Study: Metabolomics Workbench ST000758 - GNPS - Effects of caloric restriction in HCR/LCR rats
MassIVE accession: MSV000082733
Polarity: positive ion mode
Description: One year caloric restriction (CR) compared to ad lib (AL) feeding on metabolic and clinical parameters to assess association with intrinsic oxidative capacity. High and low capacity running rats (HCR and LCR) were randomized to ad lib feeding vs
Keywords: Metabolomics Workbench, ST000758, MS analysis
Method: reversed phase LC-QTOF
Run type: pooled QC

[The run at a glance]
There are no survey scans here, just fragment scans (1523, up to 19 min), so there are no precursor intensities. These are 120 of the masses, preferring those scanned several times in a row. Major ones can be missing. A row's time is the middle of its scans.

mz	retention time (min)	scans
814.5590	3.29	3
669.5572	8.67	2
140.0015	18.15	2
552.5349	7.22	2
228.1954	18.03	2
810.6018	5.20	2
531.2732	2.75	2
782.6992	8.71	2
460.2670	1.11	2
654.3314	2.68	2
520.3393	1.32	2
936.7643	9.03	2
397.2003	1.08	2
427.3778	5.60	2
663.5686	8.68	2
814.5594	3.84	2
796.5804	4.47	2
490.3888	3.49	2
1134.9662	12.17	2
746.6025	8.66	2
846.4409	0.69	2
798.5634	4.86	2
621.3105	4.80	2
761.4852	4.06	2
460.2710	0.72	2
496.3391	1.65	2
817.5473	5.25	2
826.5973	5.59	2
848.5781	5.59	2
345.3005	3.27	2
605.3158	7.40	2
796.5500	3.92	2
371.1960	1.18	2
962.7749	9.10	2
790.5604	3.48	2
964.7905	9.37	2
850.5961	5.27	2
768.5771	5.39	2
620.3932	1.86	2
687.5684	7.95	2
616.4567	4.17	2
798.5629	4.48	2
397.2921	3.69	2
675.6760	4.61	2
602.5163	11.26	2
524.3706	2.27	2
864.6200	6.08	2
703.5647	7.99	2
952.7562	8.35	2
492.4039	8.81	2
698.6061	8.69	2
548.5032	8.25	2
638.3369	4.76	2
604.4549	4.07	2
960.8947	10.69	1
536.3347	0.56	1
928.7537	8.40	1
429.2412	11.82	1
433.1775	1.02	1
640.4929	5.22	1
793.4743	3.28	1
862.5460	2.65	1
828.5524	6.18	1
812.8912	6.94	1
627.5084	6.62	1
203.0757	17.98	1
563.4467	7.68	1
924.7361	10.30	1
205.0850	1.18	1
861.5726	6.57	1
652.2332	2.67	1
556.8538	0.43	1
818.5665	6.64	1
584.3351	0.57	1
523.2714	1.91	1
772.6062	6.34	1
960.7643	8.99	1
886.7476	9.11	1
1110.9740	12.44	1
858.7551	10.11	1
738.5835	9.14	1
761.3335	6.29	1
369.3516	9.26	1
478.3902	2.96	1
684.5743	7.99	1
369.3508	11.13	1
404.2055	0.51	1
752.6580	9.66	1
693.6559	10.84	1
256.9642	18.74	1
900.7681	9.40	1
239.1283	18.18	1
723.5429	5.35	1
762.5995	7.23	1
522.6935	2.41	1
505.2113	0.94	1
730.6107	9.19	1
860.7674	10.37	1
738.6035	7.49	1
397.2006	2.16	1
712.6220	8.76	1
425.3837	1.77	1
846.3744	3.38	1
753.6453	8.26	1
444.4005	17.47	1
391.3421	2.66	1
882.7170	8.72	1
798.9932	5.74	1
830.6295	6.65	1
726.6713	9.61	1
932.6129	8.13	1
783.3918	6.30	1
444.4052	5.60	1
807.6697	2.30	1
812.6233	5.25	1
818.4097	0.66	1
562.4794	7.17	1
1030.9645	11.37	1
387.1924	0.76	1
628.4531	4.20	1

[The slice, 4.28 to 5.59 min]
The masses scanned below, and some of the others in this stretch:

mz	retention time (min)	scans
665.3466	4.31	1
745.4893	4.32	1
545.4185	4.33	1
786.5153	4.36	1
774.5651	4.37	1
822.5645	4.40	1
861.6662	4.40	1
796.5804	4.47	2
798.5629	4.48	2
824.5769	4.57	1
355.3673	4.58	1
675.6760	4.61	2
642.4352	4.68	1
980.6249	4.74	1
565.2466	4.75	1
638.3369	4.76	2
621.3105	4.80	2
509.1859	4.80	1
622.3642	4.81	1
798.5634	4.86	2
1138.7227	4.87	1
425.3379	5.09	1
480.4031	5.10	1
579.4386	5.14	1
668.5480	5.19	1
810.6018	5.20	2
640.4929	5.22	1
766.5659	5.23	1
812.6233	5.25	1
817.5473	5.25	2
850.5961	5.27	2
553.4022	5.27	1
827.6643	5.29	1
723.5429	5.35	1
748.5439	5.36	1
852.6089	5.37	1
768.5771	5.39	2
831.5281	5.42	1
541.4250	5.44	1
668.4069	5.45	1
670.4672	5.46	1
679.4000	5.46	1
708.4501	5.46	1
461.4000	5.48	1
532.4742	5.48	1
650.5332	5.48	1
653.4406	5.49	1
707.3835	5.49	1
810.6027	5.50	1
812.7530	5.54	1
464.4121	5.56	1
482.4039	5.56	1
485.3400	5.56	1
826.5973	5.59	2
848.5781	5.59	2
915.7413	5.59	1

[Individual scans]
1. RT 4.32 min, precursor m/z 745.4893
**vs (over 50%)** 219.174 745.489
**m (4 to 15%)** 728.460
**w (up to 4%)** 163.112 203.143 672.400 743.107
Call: [M+NH4]+ of C44H61N3O6; best candidate, uncertain: CC(C)(C)c1cc(Cn2c(=O)n(Cc3cc(C(C)(C)C)c(O)c(C(C)(C)C)c3)c(=O)n(Cc3cc(C(C)(C)C)c(O)c(C(C)(C)C)c3)c2=O)ccc1O. Estimated probability 0.67. Class: Benzene and substituted derivatives.
Candidates for C44H61N3O6 [M+NH4]+, with the chance of each: CC(C)(C)c1cc(Cn2c(=O)n(Cc3cc(C(C)(C)C)c(O)c(C(C)(C)C)c3)c(=O)n(Cc3cc(C(C)(C)C)c(O)c(C(C)(C)C)c3)c2=O)ccc1O 0.67; not listed 0.33
Peaks: m/z 745.489 precursor; m/z 728.460 C44H62N3O6+ loss of NH3; m/z 219.174 C15H23O+

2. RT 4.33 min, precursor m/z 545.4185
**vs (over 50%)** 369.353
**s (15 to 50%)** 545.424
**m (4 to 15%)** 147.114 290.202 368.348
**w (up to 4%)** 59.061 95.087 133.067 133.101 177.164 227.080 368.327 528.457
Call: Best ion formula, uncertain: C34H57O5+. Estimated probability 0.82. Class: Steroids and steroid derivatives. A better scan would help confirm this.
Candidates for C34H56O5 [M+H]+, with the chance of each: CC(C)CCCC(C)C1CCC2C3CC=C4CC(OC(=O)OCC5(C)OOC5(C)C)CCC4(C)C3CCC12C 0.24; COCCOC(=O)CCC(=O)OC1CCC2(C)C(=CCC3C2CCC2(C)C(C(C)CCCC(C)C)CCC32)C1 0.05; not listed 0.71
Peaks: m/z 545.424 precursor; m/z 369.353 C27H45+ loss of C7H12O5

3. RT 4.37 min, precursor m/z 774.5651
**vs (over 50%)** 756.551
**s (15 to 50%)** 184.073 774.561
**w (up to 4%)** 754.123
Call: A weak lead: PC 34:2;O, C42H80NO9P, [M+H]+. A better scan would help confirm this. Estimated probability 0.70.
Peaks: m/z 774.561 precursor; m/z 756.551 C42H79NO8P+ loss of H2O; m/z 184.073 C5H15NO4P+

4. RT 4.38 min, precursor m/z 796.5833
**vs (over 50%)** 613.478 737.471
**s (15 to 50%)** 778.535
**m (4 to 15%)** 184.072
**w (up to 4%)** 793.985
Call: Best ion formula, uncertain: C45H83NO8P+. This spectrum alone may not be enough to confirm it.

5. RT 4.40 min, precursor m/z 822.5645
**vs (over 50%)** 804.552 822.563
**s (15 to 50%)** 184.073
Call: Likely formula C46H80NO9P ([M+H]+, ion C46H81NO9P+). Estimated probability 0.95. Class: Glycerophospholipids.
Peaks: m/z 822.563 precursor; m/z 804.552 C46H79NO8P+ loss of H2O; m/z 184.073 C5H15NO4P+

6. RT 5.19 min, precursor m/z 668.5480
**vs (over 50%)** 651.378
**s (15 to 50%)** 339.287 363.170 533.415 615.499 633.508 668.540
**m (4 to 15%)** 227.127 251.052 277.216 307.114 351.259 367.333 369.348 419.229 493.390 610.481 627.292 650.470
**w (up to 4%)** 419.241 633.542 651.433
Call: Best ion formula, uncertain: C39H74NO7+.

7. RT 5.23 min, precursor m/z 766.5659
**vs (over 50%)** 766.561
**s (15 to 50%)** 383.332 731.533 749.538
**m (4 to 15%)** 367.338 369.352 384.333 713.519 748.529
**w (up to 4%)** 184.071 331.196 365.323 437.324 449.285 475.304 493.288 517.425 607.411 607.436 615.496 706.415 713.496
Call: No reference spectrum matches. No formula scored well. Losses from the precursor: NH3 to 749.538, H2O + NH3 to 731.533.

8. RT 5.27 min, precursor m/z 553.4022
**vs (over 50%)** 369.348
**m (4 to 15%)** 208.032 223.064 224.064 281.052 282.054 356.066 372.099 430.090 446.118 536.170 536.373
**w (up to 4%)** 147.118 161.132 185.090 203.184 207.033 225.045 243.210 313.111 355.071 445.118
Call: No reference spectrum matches. Tentative formulas, best first: C31H57N2O4S+, score 0.18.

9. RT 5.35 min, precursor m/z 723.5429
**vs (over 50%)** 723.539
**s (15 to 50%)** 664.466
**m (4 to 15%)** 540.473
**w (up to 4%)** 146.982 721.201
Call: A weak lead: SM 34:2;O2, C39H77N2O6P, [M+Na]+. Estimated probability 0.55.
Peaks: m/z 723.539 precursor; m/z 664.466 C36H68NNaO6P+ loss of C3H9N

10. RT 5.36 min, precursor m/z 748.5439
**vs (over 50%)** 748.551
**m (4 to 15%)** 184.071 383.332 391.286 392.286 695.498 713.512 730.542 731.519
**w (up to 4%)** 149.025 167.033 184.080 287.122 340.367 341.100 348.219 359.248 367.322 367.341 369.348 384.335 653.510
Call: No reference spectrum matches. Tentative formulas, best first: C42H74N3O8+, score 0.33. Losses from the precursor: NH3 to 731.519, H2O + NH3 to 713.512.

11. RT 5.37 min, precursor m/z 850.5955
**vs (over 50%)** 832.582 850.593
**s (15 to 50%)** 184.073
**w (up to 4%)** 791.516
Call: A weak lead: PC 40:6;O, C48H84NO9P, [M+H]+. Estimated probability 0.53.
Peaks: m/z 850.593 precursor; m/z 832.582 C48H83NO8P+ loss of H2O; m/z 184.073 C5H15NO4P+

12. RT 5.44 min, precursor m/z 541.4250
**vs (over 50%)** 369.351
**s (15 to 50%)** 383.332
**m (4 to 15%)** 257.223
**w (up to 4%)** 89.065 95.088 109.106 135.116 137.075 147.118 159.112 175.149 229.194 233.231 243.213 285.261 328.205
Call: The ion is C35H57O4+. Estimated probability 0.98. Class: Steroids and steroid derivatives.
Peaks: m/z 383.332 C27H43O+ loss of C8H14O3; m/z 369.351 C27H45+ loss of C8H12O4

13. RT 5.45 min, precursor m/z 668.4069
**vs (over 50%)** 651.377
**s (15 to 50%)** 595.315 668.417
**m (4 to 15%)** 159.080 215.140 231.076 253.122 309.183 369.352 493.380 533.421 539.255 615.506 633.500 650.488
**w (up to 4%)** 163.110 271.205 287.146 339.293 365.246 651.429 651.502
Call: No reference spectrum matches. Tentative formulas, best first: C41H54N3O5+, score 0.09.

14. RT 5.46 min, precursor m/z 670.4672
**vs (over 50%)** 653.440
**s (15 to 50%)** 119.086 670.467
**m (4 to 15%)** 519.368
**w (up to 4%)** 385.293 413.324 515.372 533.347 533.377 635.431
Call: Likely formula C40H60O7 ([M+NH4]+, ion C40H64NO7+). Estimated probability 0.79.
Peaks: m/z 670.467 precursor; m/z 653.440 C40H61O7+ loss of NH3; m/z 519.368 C31H51O6+ loss of C9H13NO; m/z 119.086 C9H11+

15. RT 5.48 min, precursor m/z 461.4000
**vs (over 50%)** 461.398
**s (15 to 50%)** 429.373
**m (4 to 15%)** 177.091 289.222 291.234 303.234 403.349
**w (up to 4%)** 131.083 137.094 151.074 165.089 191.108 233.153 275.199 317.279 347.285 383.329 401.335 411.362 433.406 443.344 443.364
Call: Best ion formula, uncertain: C30H53O3+. A better scan would help confirm this. Estimated probability 0.78.
Candidates for C30H52O3 [M+H]+, with the chance of each: Cc1c(C)c2c(c(C)c1O)CC(CO)C(C)(CCCC(C)CCCC(C)CCCC(C)C)O2 0.11; COC12OC(C)(CCCC(C)CCCC(C)CCCC(C)C)CCC1=C(C)C(=O)C(C)=C2C 0.10; COC1Cc2c(C)c(O)c(C)c(C)c2OC1(C)CCCC(C)CCCC(C)CCCC(C)C 0.06; COCc1c(C)c(C)c(O)c2c1OC(C)(CCCC(C)CCCC(C)CCCC(C)C)CC2 0.05; Cc1c(C)c2c(c(C)c1OCO)CCC(C)(CCCC(C)CCCC(C)CCCC(C)C)O2 0.04; not listed 0.64
Peaks: m/z 461.398 precursor; m/z 433.406 C29H53O2+ loss of CO; m/z 429.373 C29H49O2+ loss of CH4O; m/z 411.362 C29H47O+; m/z 383.329 C27H43O+; m/z 303.234 C20H31O2+ loss of C10H22O; m/z 291.234 C19H31O2+ loss of C11H22O; m/z 275.199 C18H27O2+ loss of C12H26O; m/z 233.153 C15H21O2+; m/z 177.091 C11H13O2+

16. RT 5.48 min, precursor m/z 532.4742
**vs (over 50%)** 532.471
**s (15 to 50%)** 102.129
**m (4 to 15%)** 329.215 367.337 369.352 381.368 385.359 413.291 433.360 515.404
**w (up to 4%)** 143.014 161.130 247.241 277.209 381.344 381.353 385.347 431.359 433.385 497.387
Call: Best ion formula, uncertain: C34H62NO3+. Estimated probability 0.78.
Peaks: m/z 532.471 precursor; m/z 385.347 C27H45O+ loss of C7H17NO2; m/z 369.352 C27H45+ loss of C7H17NO3; m/z 247.241 C18H31+; m/z 102.129 C6H16N+

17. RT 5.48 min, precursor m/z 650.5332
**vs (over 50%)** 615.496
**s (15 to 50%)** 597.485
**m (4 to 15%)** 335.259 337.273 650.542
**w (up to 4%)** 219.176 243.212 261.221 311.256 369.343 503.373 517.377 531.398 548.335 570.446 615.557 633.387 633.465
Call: Likely formula C39H68O6 ([M+NH4]+, ion C39H72NO6+). Estimated probability 0.88. Class: Glycerolipids.
Peaks: m/z 650.542 precursor; m/z 615.496 C39H67O5+ loss of H2O + NH3; m/z 597.485 C39H65O4+ loss of 2 H2O + NH3; m/z 337.273 C21H37O3+; m/z 335.259 C21H35O3+

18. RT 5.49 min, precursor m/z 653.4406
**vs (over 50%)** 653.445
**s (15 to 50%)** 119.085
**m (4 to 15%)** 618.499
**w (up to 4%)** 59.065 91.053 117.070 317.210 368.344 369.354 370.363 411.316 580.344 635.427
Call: Appears at about the same time as scan 14, and the two masses fit one molecule, C40H60O7, as [M+NH4]+ there and [M+H]+ here. So this ion is probably C40H61O7+.
Peaks: m/z 653.445 precursor; m/z 635.427 C40H59O6+ loss of H2O; m/z 369.354 C27H45+; m/z 368.344 C27H44+•; m/z 317.210 C20H29O3+; m/z 119.085 C9H11+; m/z 117.070 C9H9+

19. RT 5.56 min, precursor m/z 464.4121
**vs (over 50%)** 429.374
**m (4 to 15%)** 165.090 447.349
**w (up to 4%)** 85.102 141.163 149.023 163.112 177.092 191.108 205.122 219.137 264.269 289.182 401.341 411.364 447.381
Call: Likely formula C29H50O3 ([M+NH4]+, ion C29H54NO3+). Estimated probability 0.87. Class: Prenol lipids.
Peaks: m/z 429.374 C29H49O2+ loss of H2O + NH3; m/z 165.090 C10H13O2+

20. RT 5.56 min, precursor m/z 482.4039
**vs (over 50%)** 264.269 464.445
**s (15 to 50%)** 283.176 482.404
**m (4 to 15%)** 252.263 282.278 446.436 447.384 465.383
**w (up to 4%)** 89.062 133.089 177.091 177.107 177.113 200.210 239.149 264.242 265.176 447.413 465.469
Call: Best ion formula, uncertain: C25H56NO7+. A better scan would help confirm this.

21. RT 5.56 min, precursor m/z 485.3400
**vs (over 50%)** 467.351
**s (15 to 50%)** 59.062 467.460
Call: Comes out with scan 19, and the two masses fit one molecule, C29H50O3, as [M+NH4]+ there and [M+K]+ here. So this ion is probably C29H50KO3+.

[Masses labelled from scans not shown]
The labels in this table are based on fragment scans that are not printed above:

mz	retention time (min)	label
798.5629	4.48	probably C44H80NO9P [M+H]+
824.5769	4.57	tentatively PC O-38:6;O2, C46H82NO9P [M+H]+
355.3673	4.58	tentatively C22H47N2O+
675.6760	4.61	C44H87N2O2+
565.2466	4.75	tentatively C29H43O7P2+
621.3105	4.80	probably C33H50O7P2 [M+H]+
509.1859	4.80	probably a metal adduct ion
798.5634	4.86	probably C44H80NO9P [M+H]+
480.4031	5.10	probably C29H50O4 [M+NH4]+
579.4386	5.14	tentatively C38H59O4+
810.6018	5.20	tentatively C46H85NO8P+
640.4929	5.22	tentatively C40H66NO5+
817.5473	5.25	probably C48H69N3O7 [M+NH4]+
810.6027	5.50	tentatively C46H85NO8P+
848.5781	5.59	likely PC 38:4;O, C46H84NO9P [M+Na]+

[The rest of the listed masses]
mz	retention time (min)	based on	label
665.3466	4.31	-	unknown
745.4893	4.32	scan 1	tentatively CC(C)(C)c1cc(Cn2c(=O)n(Cc3cc(C(C)(C)C)c(O)c(C(C)(C)C)c3)c(=O)n(Cc3cc(C(C)(C)C)c(O)c(C(C)(C)C)c3)c2=O)ccc1O, C44H61N3O6 [M+NH4]+, usually a lab contaminant
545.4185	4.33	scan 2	tentatively C34H57O5+
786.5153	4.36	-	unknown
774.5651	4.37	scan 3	tentatively PC 34:2;O, C42H80NO9P [M+H]+
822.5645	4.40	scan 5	probably C46H80NO9P [M+H]+
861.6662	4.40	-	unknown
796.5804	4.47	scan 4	tentatively C45H83NO8P+
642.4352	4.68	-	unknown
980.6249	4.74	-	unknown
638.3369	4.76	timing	probably [M+NH4]+ of the molecule that gives 621.3105 (C33H50O7P2)
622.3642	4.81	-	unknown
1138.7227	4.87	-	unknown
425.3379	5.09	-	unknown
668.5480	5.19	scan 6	tentatively C39H74NO7+
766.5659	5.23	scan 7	unknown
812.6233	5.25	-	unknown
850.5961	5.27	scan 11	tentatively PC 40:6;O, C48H84NO9P [M+H]+
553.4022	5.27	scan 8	unknown
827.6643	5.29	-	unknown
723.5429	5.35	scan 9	tentatively SM 34:2;O2, C39H77N2O6P [M+Na]+
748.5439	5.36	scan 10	unknown
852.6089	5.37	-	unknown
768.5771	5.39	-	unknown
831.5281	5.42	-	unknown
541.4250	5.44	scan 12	C35H57O4+
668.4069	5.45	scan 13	unknown
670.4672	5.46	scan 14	probably C40H60O7 [M+NH4]+
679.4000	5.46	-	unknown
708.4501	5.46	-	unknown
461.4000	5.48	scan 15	tentatively C30H53O3+
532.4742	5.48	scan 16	tentatively C34H62NO3+
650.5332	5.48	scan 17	probably C39H68O6 [M+NH4]+
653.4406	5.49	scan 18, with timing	probably [M+H]+ of the molecule that gives 670.4672 (C40H60O7)
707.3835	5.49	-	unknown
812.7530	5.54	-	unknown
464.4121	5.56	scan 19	probably C29H50O3 [M+NH4]+
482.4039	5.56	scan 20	tentatively C25H56NO7+
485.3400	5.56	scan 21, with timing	probably [M+K]+ of the molecule that gives 464.4121 (C29H50O3)
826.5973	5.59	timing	probably [M+H]+ of the molecule that gives 848.5781 (likely PC 38:4;O)
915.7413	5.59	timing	probably [2M+Na]+ of the molecule that gives 464.4121 (C29H50O3)

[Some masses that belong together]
- At 4.80 min, 2 masses probably come from one molecule, C33H50O7P2: 621.3105 [M+H]+ and 638.3369 [M+NH4]+.
- At 5.46 min, 2 masses probably come from one molecule, C40H60O7: 670.4672 [M+NH4]+ and 653.4406 [M+H]+.
- At 5.56 min, 3 masses probably come from one molecule, C29H50O3: 464.4121 [M+NH4]+, 485.3400 [M+K]+ and 915.7413 [2M+Na]+.
- At 5.59 min, 2 masses probably come from one molecule, likely PC 38:4;O (C46H84NO9P): 848.5781 [M+Na]+ and 826.5973 [M+H]+.